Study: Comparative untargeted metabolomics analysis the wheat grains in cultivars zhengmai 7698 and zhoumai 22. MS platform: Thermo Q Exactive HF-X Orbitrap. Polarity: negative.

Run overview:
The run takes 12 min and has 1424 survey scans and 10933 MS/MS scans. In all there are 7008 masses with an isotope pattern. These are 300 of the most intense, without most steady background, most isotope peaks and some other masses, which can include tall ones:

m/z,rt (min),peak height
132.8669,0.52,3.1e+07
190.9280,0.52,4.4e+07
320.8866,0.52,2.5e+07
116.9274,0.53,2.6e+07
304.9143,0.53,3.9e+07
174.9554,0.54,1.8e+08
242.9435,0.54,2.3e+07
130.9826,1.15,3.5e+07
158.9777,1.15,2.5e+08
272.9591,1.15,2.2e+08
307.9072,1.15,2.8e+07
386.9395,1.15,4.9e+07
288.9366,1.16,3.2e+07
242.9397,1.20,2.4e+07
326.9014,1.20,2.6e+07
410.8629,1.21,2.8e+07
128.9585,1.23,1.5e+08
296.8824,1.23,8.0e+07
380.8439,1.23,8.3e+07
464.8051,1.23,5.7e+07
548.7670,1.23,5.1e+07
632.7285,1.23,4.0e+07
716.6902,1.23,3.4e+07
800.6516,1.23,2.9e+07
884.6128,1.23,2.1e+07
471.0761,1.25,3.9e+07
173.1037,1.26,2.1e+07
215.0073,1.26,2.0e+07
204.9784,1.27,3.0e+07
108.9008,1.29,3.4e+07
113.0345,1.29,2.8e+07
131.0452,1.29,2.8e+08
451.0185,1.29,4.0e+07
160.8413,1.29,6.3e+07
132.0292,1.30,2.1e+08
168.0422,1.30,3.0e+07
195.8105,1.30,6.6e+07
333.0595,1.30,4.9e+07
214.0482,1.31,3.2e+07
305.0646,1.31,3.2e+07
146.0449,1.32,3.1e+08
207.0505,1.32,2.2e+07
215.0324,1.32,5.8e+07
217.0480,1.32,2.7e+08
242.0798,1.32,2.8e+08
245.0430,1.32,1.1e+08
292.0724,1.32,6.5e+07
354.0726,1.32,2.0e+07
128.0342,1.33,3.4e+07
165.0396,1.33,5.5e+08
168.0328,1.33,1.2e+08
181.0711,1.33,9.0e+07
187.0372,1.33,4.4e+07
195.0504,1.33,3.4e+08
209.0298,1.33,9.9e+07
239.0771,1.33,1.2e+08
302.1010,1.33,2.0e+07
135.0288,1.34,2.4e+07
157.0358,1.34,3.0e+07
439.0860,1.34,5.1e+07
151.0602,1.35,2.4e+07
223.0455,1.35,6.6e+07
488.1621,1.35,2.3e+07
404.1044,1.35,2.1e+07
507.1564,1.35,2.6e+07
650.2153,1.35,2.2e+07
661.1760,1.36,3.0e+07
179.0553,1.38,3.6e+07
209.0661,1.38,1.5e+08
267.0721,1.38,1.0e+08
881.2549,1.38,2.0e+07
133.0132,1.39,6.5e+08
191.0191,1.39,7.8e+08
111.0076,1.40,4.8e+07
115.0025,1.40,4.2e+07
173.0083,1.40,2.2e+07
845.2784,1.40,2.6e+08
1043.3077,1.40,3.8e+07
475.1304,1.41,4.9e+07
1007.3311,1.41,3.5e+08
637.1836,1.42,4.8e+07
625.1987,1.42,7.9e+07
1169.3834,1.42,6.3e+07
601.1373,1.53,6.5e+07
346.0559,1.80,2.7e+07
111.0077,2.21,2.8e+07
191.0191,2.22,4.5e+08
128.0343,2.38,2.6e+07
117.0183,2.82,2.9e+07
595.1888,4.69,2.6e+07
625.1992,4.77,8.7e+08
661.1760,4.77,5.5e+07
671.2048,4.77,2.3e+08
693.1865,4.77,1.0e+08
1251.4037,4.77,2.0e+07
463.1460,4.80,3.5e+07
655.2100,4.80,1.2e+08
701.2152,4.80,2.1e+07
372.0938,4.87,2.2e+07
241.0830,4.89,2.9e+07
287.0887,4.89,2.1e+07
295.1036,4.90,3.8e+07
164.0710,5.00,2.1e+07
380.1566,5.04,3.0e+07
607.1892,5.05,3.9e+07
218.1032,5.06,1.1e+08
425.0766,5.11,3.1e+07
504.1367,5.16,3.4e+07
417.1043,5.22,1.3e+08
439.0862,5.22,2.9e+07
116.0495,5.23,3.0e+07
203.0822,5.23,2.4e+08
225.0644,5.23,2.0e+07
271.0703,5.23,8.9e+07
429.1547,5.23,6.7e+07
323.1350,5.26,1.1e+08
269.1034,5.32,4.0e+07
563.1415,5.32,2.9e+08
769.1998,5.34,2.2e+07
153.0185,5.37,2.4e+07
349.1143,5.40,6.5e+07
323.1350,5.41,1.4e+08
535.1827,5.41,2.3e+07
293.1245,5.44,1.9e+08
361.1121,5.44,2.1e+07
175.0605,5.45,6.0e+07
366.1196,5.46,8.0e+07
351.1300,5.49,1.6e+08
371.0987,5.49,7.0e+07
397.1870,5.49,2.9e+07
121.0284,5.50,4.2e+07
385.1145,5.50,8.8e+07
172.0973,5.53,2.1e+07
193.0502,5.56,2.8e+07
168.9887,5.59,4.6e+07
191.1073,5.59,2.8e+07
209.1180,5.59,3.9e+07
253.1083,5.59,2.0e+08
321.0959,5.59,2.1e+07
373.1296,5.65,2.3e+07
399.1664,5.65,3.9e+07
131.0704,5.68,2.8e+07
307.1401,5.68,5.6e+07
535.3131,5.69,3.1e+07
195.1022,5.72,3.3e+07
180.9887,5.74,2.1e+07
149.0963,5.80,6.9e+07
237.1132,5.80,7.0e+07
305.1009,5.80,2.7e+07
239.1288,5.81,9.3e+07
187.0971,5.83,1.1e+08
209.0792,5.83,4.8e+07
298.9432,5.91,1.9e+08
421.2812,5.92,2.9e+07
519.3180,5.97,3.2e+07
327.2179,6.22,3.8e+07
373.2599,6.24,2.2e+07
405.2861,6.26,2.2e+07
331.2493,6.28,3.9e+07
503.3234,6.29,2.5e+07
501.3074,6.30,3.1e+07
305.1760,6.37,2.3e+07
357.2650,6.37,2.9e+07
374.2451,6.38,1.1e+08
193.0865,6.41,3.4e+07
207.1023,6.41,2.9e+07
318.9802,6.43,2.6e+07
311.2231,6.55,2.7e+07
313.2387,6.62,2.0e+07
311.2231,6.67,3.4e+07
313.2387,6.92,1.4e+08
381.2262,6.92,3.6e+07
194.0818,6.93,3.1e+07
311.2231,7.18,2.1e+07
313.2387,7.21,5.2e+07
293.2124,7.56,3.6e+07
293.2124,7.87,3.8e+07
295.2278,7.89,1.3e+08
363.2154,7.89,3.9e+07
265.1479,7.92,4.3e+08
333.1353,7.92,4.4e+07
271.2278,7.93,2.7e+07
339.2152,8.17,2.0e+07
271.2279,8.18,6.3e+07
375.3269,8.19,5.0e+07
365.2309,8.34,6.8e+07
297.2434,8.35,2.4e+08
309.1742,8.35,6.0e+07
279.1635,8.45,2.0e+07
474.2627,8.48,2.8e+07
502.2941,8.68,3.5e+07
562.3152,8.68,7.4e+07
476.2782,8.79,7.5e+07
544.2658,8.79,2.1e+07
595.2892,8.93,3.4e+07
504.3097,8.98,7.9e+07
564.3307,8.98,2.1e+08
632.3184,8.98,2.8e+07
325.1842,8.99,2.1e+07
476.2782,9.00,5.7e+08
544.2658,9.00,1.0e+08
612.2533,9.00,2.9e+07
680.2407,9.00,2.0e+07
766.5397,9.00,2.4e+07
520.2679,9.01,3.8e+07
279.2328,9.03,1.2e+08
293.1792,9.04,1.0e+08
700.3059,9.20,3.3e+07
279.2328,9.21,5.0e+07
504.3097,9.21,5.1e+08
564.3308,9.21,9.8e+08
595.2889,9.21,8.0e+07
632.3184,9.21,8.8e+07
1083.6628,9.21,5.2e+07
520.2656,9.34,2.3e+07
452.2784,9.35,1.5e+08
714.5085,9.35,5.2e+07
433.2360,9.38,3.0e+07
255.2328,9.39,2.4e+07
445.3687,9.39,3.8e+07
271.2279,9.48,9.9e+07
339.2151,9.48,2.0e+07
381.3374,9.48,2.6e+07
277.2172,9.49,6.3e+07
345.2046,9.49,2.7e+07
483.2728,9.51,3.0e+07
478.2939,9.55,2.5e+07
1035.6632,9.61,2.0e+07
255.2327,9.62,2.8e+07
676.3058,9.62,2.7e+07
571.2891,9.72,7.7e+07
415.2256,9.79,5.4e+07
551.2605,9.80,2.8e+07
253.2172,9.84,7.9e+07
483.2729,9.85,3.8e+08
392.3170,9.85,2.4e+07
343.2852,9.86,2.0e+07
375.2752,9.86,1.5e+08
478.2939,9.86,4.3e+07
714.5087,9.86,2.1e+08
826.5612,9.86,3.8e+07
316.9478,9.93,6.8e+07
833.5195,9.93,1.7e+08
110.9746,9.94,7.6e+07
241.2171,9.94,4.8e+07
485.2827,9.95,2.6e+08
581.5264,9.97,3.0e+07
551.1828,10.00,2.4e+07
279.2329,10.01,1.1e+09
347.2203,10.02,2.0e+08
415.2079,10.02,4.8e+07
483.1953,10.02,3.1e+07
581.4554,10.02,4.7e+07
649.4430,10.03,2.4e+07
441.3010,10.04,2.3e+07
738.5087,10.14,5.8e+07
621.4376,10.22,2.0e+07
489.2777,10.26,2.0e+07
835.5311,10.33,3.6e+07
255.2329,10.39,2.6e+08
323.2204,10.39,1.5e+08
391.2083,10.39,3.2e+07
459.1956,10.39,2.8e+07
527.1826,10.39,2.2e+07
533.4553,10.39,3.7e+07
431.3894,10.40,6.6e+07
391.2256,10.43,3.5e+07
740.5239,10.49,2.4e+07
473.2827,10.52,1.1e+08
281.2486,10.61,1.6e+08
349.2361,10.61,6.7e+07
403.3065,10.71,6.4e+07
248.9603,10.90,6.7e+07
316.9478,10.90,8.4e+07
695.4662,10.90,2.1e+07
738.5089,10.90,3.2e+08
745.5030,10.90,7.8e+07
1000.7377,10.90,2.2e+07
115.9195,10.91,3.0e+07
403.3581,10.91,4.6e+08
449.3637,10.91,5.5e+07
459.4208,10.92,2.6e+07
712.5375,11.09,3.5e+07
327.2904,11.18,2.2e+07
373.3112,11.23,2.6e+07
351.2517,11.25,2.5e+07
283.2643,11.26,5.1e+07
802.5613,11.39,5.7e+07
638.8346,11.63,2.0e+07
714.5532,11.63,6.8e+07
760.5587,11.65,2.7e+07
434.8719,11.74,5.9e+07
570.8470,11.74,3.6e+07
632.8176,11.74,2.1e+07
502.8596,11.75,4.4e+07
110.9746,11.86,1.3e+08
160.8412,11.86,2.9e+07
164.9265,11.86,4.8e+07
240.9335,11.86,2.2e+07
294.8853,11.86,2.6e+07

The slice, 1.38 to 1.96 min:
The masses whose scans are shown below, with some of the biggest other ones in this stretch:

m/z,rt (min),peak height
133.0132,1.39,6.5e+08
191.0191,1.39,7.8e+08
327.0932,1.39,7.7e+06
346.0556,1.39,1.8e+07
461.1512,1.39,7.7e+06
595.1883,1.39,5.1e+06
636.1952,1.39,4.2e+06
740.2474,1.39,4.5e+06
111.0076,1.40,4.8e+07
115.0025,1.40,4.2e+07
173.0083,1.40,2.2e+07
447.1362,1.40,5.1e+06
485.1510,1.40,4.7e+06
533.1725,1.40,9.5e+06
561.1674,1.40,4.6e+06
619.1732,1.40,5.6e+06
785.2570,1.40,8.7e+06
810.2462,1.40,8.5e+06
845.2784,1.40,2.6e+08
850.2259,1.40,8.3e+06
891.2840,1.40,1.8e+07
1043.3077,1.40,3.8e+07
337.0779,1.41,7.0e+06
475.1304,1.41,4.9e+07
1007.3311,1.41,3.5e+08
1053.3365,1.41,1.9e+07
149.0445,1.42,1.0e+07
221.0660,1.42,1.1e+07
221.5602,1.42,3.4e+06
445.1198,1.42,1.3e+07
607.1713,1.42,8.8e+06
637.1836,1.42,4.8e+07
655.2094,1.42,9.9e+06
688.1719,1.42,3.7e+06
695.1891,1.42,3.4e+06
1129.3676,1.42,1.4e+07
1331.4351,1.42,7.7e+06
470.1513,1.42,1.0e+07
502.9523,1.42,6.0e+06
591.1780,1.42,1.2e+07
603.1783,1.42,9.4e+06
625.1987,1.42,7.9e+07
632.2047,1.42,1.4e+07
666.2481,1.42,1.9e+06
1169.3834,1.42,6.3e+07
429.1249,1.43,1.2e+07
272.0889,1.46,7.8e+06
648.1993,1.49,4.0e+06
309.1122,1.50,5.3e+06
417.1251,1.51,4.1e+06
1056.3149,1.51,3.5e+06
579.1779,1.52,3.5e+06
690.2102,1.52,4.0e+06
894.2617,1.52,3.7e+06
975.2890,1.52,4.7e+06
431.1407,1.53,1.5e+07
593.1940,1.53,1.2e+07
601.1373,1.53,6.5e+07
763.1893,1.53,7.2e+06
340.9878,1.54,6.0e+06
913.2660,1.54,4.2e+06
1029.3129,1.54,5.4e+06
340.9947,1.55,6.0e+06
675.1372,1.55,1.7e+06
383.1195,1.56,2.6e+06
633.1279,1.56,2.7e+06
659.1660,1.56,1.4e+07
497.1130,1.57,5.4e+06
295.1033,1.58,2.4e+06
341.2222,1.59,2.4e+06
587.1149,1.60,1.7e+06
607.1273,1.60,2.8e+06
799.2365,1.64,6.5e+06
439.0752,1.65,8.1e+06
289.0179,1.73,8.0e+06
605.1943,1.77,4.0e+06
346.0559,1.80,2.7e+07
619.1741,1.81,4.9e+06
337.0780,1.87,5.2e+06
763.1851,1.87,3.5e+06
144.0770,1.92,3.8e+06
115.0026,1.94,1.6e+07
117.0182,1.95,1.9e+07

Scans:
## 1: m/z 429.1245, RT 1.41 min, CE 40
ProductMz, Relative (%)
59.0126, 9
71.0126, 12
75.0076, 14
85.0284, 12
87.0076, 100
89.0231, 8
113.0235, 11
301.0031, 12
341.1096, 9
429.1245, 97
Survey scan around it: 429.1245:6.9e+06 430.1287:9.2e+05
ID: Ion formula C15H25O14-; adduct and structure open. Confidence 0.96.
Assigned peaks: 429.1245 = C15H25O14- precursor; 113.0235 = C5H5O3-; 89.0231 = C3H5O3-; 87.0076 = C3H3O3-; 85.0284 = C4H5O2-; 75.0076 = C2H3O3-; 71.0126 = C3H3O2-; 59.0126 = C2H3O2-

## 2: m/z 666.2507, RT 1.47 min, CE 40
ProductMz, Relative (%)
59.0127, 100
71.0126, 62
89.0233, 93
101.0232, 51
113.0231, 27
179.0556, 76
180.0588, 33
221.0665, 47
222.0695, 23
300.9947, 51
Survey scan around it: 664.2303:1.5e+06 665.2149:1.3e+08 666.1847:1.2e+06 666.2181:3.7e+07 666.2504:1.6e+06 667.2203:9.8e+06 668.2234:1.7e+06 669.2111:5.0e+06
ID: Formula: undetermined. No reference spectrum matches. The spectrum may be mixed.

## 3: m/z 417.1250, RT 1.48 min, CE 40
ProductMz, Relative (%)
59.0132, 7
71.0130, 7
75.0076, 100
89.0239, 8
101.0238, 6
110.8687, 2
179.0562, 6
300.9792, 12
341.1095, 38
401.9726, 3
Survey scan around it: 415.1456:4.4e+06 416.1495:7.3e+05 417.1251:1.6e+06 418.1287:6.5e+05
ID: Formula: undetermined. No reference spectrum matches.

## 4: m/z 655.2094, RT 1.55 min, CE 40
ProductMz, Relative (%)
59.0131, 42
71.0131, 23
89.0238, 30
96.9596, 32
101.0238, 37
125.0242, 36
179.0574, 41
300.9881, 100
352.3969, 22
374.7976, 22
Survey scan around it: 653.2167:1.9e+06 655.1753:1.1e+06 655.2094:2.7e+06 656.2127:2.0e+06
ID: Formula: undetermined. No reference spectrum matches.

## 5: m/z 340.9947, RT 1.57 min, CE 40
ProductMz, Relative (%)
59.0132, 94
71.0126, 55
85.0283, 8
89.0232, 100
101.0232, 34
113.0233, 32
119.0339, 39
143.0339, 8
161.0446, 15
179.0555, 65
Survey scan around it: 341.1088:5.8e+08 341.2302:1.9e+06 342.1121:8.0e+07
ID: Candidate ion formulas, none certain: C8H11N2O9P2-, score 0.44. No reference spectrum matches. The spectrum may be mixed.

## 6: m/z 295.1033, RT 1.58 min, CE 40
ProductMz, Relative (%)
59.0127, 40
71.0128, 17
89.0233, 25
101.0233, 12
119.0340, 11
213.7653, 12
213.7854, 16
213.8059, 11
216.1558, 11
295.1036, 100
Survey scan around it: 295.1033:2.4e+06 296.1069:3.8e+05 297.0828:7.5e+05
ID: Formula: undetermined. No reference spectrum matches.

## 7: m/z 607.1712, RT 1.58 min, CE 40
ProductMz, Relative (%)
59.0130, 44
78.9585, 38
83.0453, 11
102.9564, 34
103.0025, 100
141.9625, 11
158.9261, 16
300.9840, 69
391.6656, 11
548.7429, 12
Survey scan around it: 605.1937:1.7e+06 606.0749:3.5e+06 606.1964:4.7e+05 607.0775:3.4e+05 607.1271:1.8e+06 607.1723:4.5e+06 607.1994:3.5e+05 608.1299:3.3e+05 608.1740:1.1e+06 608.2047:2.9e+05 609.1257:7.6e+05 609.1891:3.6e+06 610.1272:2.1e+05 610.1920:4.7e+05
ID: Formula: undetermined. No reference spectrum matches.

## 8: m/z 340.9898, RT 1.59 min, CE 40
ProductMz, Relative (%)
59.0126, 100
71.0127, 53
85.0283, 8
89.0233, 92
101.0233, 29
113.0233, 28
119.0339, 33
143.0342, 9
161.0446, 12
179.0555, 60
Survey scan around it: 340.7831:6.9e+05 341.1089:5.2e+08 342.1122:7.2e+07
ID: Formula: undetermined. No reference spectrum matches. The spectrum may be mixed.

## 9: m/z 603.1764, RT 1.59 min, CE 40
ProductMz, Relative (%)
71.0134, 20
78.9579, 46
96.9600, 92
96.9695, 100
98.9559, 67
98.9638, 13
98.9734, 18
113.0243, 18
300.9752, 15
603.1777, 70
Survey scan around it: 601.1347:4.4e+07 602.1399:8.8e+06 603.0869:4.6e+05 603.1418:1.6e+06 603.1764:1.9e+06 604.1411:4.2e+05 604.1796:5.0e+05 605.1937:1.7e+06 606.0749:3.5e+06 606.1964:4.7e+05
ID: Formula: undetermined. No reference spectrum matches. The spectrum may be mixed.

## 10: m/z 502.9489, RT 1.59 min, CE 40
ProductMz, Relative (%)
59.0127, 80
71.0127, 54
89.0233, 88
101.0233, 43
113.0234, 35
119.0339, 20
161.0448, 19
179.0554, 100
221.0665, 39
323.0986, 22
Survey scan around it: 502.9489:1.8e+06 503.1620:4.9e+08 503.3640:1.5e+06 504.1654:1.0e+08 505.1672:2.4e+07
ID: Formula: undetermined. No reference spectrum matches. The spectrum may be mixed.

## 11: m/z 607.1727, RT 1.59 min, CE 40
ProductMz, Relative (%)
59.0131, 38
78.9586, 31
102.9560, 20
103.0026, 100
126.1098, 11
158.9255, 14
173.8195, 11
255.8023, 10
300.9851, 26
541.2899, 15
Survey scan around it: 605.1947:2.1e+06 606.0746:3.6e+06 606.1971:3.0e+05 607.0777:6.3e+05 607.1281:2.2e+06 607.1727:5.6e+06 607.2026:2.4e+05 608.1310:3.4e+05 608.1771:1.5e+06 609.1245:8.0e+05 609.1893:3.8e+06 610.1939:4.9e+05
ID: Formula: undetermined. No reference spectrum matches.

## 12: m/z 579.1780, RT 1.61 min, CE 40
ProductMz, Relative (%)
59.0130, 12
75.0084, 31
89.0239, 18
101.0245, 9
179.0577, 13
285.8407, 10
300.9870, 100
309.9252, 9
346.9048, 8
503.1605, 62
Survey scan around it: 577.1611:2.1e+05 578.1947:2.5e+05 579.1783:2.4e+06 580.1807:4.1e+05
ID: Best ion formula, uncertain: C20H35O19-. This scan alone may not settle the call. Confidence 0.83.
Assigned peaks: 503.1605 = C18H31O16- (loss of C2H4O3); 101.0245 = C4H5O3-; 89.0239 = C3H5O3-; 75.0084 = C2H3O3-; 59.0130 = C2H3O2-

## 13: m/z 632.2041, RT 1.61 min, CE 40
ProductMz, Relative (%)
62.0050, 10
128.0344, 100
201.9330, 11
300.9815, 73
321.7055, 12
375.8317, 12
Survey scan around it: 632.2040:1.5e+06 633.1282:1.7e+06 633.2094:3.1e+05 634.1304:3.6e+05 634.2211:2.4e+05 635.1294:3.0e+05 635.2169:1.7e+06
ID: Best ion formula, uncertain: C23H38NO19-. Confidence 0.59.
Assigned peaks: 128.0344 = C5H6NO3-

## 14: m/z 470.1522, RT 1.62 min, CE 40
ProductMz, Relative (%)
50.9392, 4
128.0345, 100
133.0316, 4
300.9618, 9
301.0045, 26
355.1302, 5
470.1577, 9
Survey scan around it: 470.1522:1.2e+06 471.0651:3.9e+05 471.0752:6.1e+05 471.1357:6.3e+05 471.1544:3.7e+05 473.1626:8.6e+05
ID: Best ion formula, uncertain: C17H28NO14-. This scan alone may not settle the call. Confidence 0.69.
Structure candidates for C17H29NO14 [M-H]-, most likely first: 11% NC(CCC(=O)OCC1OC(OC2C(CO)OC(O)C(O)C2O)C(O)C(O)C1O)C(=O)O; 7% NC(CCC(=O)OCC1OC(OC2(CO)OC(CO)C(O)C2O)C(O)C(O)C1O)C(=O)O; 3% NC(CCC(=O)OC1C(OC2C(CO)OC(O)C(O)C2O)OC(CO)C(O)C1O)C(=O)O; 3% NC(CCC(=O)OCC1(OC2OC(CO)C(O)C(O)C2O)OC(CO)C(O)C1O)C(=O)O; 76% something else
Assigned peaks: 128.0345 = C5H6NO3-

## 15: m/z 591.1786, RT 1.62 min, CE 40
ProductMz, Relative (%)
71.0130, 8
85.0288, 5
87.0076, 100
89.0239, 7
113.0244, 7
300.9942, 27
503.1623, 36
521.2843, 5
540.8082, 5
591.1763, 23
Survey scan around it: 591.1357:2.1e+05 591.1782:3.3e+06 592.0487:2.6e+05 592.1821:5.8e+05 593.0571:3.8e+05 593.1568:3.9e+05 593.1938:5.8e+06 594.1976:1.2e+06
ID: Best ion formula, uncertain: C21H35O19-. Confidence 0.85.
Assigned peaks: 591.1763 = C21H35O19- precursor; 113.0244 = C5H5O3-; 89.0239 = C3H5O3-; 87.0076 = C3H3O3-; 85.0288 = C4H5O2-; 71.0130 = C3H3O2-

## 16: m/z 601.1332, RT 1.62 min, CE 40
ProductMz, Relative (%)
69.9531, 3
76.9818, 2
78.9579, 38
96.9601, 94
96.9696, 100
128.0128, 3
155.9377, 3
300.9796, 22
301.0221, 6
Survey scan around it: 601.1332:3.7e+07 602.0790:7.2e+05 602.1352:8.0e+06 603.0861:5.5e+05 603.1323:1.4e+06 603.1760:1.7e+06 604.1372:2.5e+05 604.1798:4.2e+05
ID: Reads as inorganic or metal-containing ion. This scan alone may not settle the call. Confidence 0.78.

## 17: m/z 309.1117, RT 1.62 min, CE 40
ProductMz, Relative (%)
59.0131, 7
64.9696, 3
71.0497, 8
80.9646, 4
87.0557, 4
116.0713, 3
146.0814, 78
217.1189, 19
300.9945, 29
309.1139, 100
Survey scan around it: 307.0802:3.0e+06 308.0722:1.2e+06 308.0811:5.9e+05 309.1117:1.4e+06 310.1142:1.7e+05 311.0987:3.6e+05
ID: Formula: undetermined. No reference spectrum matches.

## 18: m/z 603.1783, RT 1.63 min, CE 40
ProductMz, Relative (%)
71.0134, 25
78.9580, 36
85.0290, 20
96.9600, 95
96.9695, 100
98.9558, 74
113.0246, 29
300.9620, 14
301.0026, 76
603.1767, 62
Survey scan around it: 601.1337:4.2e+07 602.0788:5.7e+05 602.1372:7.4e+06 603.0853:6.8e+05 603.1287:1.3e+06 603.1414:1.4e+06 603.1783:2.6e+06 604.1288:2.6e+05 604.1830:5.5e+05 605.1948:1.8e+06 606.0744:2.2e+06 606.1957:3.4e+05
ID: Formula: undetermined. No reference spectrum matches. The spectrum may be mixed.

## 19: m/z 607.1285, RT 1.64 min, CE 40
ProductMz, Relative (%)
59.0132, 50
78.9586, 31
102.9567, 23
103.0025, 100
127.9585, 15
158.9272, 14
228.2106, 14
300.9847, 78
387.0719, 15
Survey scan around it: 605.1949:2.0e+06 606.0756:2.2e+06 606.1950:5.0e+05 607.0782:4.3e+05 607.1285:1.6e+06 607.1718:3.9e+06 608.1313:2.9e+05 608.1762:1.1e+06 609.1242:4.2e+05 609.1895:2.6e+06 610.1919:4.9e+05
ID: Formula: undetermined. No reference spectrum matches. The spectrum may be mixed.

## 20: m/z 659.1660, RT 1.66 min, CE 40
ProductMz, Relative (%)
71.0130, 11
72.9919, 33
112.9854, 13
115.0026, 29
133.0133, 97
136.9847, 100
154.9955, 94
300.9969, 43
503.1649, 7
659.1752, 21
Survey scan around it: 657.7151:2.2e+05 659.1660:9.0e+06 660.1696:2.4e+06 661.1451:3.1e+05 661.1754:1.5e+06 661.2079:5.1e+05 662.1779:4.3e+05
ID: Best ion formula, uncertain: C22H36NaO21-. Another ion of the same compound would help confirm this. Confidence 0.67.
Assigned peaks: 154.9955 = C4H4NaO5-; 136.9847 = C4H2NaO4-; 133.0133 = C4H5O5-; 115.0026 = C4H3O4-; 112.9854 = C2H2NaO4-; 72.9919 = C2HO3-; 71.0130 = C3H3O2-

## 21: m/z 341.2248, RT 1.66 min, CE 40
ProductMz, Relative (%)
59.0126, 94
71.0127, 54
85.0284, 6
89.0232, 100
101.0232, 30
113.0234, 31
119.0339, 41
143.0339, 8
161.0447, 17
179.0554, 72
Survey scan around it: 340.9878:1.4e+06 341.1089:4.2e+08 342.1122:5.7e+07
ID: Formula: undetermined. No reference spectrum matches. The spectrum may be mixed.

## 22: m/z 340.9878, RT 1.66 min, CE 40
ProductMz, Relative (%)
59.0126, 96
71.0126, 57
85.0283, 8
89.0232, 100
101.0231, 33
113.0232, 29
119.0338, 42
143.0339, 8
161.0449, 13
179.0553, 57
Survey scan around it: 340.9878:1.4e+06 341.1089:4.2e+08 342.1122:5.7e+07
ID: Formula: undetermined. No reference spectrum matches. The spectrum may be mixed.

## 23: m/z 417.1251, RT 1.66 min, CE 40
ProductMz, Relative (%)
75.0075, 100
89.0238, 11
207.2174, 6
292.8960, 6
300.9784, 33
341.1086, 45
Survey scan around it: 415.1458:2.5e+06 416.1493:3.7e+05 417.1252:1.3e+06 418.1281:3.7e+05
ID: Best ion formula, uncertain: C14H25O14-. This scan alone may not settle the call. Confidence 0.70.
Assigned peaks: 89.0238 = C3H5O3-; 75.0075 = C2H3O3-

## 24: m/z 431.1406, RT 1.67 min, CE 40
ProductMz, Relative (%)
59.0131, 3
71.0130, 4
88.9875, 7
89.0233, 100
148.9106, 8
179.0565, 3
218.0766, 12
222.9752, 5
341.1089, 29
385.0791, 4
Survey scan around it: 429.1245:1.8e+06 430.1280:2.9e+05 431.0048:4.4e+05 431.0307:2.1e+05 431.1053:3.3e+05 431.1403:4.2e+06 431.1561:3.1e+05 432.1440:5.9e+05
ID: Best ion formula, uncertain: C15H27O14-. Another ion of the same compound would help confirm this. Confidence 0.59.
Assigned peaks: 89.0233 = C3H5O3-; 88.9875 = C2HO4-

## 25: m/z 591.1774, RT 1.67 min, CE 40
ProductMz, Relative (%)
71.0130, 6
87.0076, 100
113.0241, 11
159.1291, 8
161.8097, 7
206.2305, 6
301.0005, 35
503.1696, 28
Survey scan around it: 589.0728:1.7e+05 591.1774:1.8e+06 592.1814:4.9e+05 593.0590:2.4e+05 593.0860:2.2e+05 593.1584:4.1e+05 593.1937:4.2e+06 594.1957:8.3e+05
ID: Candidate ion formulas, none certain: C34H27N2O8-, score 0.21. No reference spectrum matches.

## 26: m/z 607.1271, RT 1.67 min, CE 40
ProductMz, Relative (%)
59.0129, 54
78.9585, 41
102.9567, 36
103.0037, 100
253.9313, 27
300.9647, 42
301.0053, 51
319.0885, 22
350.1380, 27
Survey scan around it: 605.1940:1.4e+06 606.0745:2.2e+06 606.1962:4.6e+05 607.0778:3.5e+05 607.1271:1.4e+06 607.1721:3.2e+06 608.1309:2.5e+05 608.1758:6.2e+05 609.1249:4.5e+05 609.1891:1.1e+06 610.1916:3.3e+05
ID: Formula: undetermined. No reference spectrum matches. The spectrum may be mixed.

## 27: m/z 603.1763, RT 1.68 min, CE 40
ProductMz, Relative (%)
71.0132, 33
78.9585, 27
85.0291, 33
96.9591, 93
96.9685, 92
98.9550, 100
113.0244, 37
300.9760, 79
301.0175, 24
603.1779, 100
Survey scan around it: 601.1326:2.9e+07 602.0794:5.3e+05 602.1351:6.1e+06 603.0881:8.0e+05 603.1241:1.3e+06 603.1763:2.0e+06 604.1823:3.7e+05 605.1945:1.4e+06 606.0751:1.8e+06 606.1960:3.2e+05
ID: Formula: undetermined. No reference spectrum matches. The spectrum may be mixed.

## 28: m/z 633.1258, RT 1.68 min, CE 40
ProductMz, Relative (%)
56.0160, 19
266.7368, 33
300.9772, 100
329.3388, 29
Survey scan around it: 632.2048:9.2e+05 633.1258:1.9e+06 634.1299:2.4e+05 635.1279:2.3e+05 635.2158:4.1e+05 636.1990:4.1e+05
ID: Reads as inorganic or metal-containing ion. Confidence 0.65.

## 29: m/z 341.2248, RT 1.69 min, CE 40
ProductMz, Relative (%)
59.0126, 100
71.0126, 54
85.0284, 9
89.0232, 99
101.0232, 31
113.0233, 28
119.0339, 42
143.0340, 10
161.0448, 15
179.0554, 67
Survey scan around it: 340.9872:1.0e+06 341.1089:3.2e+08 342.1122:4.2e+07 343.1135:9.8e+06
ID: Formula: undetermined. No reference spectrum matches. The spectrum may be mixed.

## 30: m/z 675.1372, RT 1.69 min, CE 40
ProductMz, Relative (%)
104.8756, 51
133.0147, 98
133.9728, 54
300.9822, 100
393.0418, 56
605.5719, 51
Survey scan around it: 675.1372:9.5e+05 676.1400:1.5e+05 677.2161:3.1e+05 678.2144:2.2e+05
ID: Reads as inorganic or metal-containing ion. Confidence 0.65.

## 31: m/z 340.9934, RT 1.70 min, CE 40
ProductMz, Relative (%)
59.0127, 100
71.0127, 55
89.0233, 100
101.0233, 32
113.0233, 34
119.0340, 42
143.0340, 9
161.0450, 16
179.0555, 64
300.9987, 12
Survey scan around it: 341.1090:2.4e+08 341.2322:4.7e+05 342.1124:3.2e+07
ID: Formula: undetermined. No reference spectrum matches. The spectrum may be mixed.

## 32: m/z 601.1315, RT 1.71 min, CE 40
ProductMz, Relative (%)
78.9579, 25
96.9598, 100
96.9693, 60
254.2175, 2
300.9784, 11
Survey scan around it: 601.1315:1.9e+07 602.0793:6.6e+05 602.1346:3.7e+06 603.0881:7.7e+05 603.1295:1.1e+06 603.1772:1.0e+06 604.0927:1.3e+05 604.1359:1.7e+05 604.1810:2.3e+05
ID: Reads as inorganic or metal-containing ion. This scan alone may not settle the call. Confidence 0.78.

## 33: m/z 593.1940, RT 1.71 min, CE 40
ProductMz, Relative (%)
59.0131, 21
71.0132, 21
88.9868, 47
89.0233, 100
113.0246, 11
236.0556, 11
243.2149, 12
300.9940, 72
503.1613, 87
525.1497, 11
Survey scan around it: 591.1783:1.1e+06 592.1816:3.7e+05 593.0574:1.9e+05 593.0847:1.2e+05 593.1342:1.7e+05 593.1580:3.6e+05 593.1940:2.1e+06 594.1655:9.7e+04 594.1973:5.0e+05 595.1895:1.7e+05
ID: Best ion formula, uncertain: C21H37O19-. Confidence 0.77.
Assigned peaks: 113.0246 = C5H5O3-; 89.0233 = C3H5O3-; 88.9868 = C2HO4-; 71.0132 = C3H3O2-; 59.0131 = C2H3O2-

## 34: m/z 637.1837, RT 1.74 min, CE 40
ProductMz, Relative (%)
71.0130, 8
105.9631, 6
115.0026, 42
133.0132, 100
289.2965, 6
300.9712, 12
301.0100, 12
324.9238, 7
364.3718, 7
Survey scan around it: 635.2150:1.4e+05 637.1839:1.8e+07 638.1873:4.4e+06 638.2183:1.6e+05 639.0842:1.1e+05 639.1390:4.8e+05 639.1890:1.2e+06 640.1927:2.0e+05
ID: Formula: undetermined. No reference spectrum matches.

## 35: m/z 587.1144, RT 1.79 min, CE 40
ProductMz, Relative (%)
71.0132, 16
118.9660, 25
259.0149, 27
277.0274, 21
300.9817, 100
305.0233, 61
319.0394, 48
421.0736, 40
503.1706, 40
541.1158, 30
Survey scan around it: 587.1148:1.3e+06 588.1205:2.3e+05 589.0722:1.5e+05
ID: Formula: undetermined. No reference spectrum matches.

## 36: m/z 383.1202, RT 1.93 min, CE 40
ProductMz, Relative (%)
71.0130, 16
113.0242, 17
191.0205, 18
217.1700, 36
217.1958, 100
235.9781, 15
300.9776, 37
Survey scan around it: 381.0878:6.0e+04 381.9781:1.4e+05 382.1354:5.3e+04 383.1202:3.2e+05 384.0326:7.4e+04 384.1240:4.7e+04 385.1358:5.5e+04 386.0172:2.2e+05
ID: Best ion formula, uncertain: C14H23O12-. This scan alone may not settle the call. Some main peaks are unassigned, so the spectrum may be mixed.

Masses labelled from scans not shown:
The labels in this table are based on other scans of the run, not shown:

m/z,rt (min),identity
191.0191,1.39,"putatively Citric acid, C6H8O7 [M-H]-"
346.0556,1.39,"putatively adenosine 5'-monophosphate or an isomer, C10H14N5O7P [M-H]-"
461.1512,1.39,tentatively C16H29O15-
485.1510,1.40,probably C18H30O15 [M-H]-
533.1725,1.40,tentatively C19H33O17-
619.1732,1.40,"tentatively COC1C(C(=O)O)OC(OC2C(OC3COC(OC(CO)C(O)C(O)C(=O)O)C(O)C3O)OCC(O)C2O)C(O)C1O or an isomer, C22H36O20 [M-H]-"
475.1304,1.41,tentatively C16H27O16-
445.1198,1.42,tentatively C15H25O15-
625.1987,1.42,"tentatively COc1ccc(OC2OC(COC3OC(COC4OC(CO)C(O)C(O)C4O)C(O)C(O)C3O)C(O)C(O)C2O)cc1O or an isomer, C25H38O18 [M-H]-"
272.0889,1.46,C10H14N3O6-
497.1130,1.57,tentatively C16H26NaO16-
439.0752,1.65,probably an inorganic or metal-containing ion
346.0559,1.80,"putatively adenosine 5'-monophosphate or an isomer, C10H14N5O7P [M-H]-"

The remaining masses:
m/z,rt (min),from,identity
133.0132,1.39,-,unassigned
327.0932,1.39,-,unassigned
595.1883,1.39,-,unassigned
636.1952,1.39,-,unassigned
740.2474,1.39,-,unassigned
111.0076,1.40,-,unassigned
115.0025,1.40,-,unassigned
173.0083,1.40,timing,probably [M-H-H2O]- of the molecule that gives 191.0191 (putatively Citric acid)
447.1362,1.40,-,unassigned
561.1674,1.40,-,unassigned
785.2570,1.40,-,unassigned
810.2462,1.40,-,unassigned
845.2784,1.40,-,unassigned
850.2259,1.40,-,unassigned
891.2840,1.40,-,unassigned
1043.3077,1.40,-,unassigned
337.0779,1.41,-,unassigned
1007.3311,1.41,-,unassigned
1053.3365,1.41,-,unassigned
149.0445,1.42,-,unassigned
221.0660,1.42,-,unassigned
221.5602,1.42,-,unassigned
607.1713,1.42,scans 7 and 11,unassigned
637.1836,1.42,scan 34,unassigned
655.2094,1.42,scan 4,unassigned
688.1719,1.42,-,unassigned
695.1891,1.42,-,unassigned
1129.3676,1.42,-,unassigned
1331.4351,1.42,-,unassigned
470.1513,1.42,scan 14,tentatively C17H28NO14-
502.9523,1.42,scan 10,unassigned
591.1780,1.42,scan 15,tentatively C21H35O19-
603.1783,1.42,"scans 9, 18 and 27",unassigned
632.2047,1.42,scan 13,tentatively C23H38NO19-
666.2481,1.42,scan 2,unassigned
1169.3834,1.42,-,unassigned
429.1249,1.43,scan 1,C15H25O14-
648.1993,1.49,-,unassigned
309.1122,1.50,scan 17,unassigned
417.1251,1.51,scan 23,tentatively C14H25O14-
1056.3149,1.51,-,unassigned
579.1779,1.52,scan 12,tentatively C20H35O19-
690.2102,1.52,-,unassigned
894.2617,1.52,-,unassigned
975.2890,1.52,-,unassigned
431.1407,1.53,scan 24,tentatively C15H27O14-
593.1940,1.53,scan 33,tentatively C21H37O19-
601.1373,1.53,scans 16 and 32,probably an inorganic or metal-containing ion
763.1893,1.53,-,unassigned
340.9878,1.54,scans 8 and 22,unassigned
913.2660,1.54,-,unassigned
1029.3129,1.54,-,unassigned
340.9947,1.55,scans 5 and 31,unassigned
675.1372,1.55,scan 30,probably an inorganic or metal-containing ion
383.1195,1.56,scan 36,tentatively C14H23O12- (the spectrum may be mixed)
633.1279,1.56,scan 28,probably an inorganic or metal-containing ion
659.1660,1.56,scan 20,tentatively C22H36NaO21-
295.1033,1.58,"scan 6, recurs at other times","unassigned (perhaps background, or a peak's tail)"
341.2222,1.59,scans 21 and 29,unassigned
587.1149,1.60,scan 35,unassigned
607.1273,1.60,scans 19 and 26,unassigned
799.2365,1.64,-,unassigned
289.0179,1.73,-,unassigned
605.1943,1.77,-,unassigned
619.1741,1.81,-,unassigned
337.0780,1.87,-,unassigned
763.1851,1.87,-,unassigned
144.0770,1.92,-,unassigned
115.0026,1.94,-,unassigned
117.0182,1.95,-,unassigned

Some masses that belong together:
- At 1.39 min, 2 masses probably come from one molecule, putatively Citric acid (C6H8O7): 191.0191 [M-H]- and 173.0083 [M-H-H2O]-.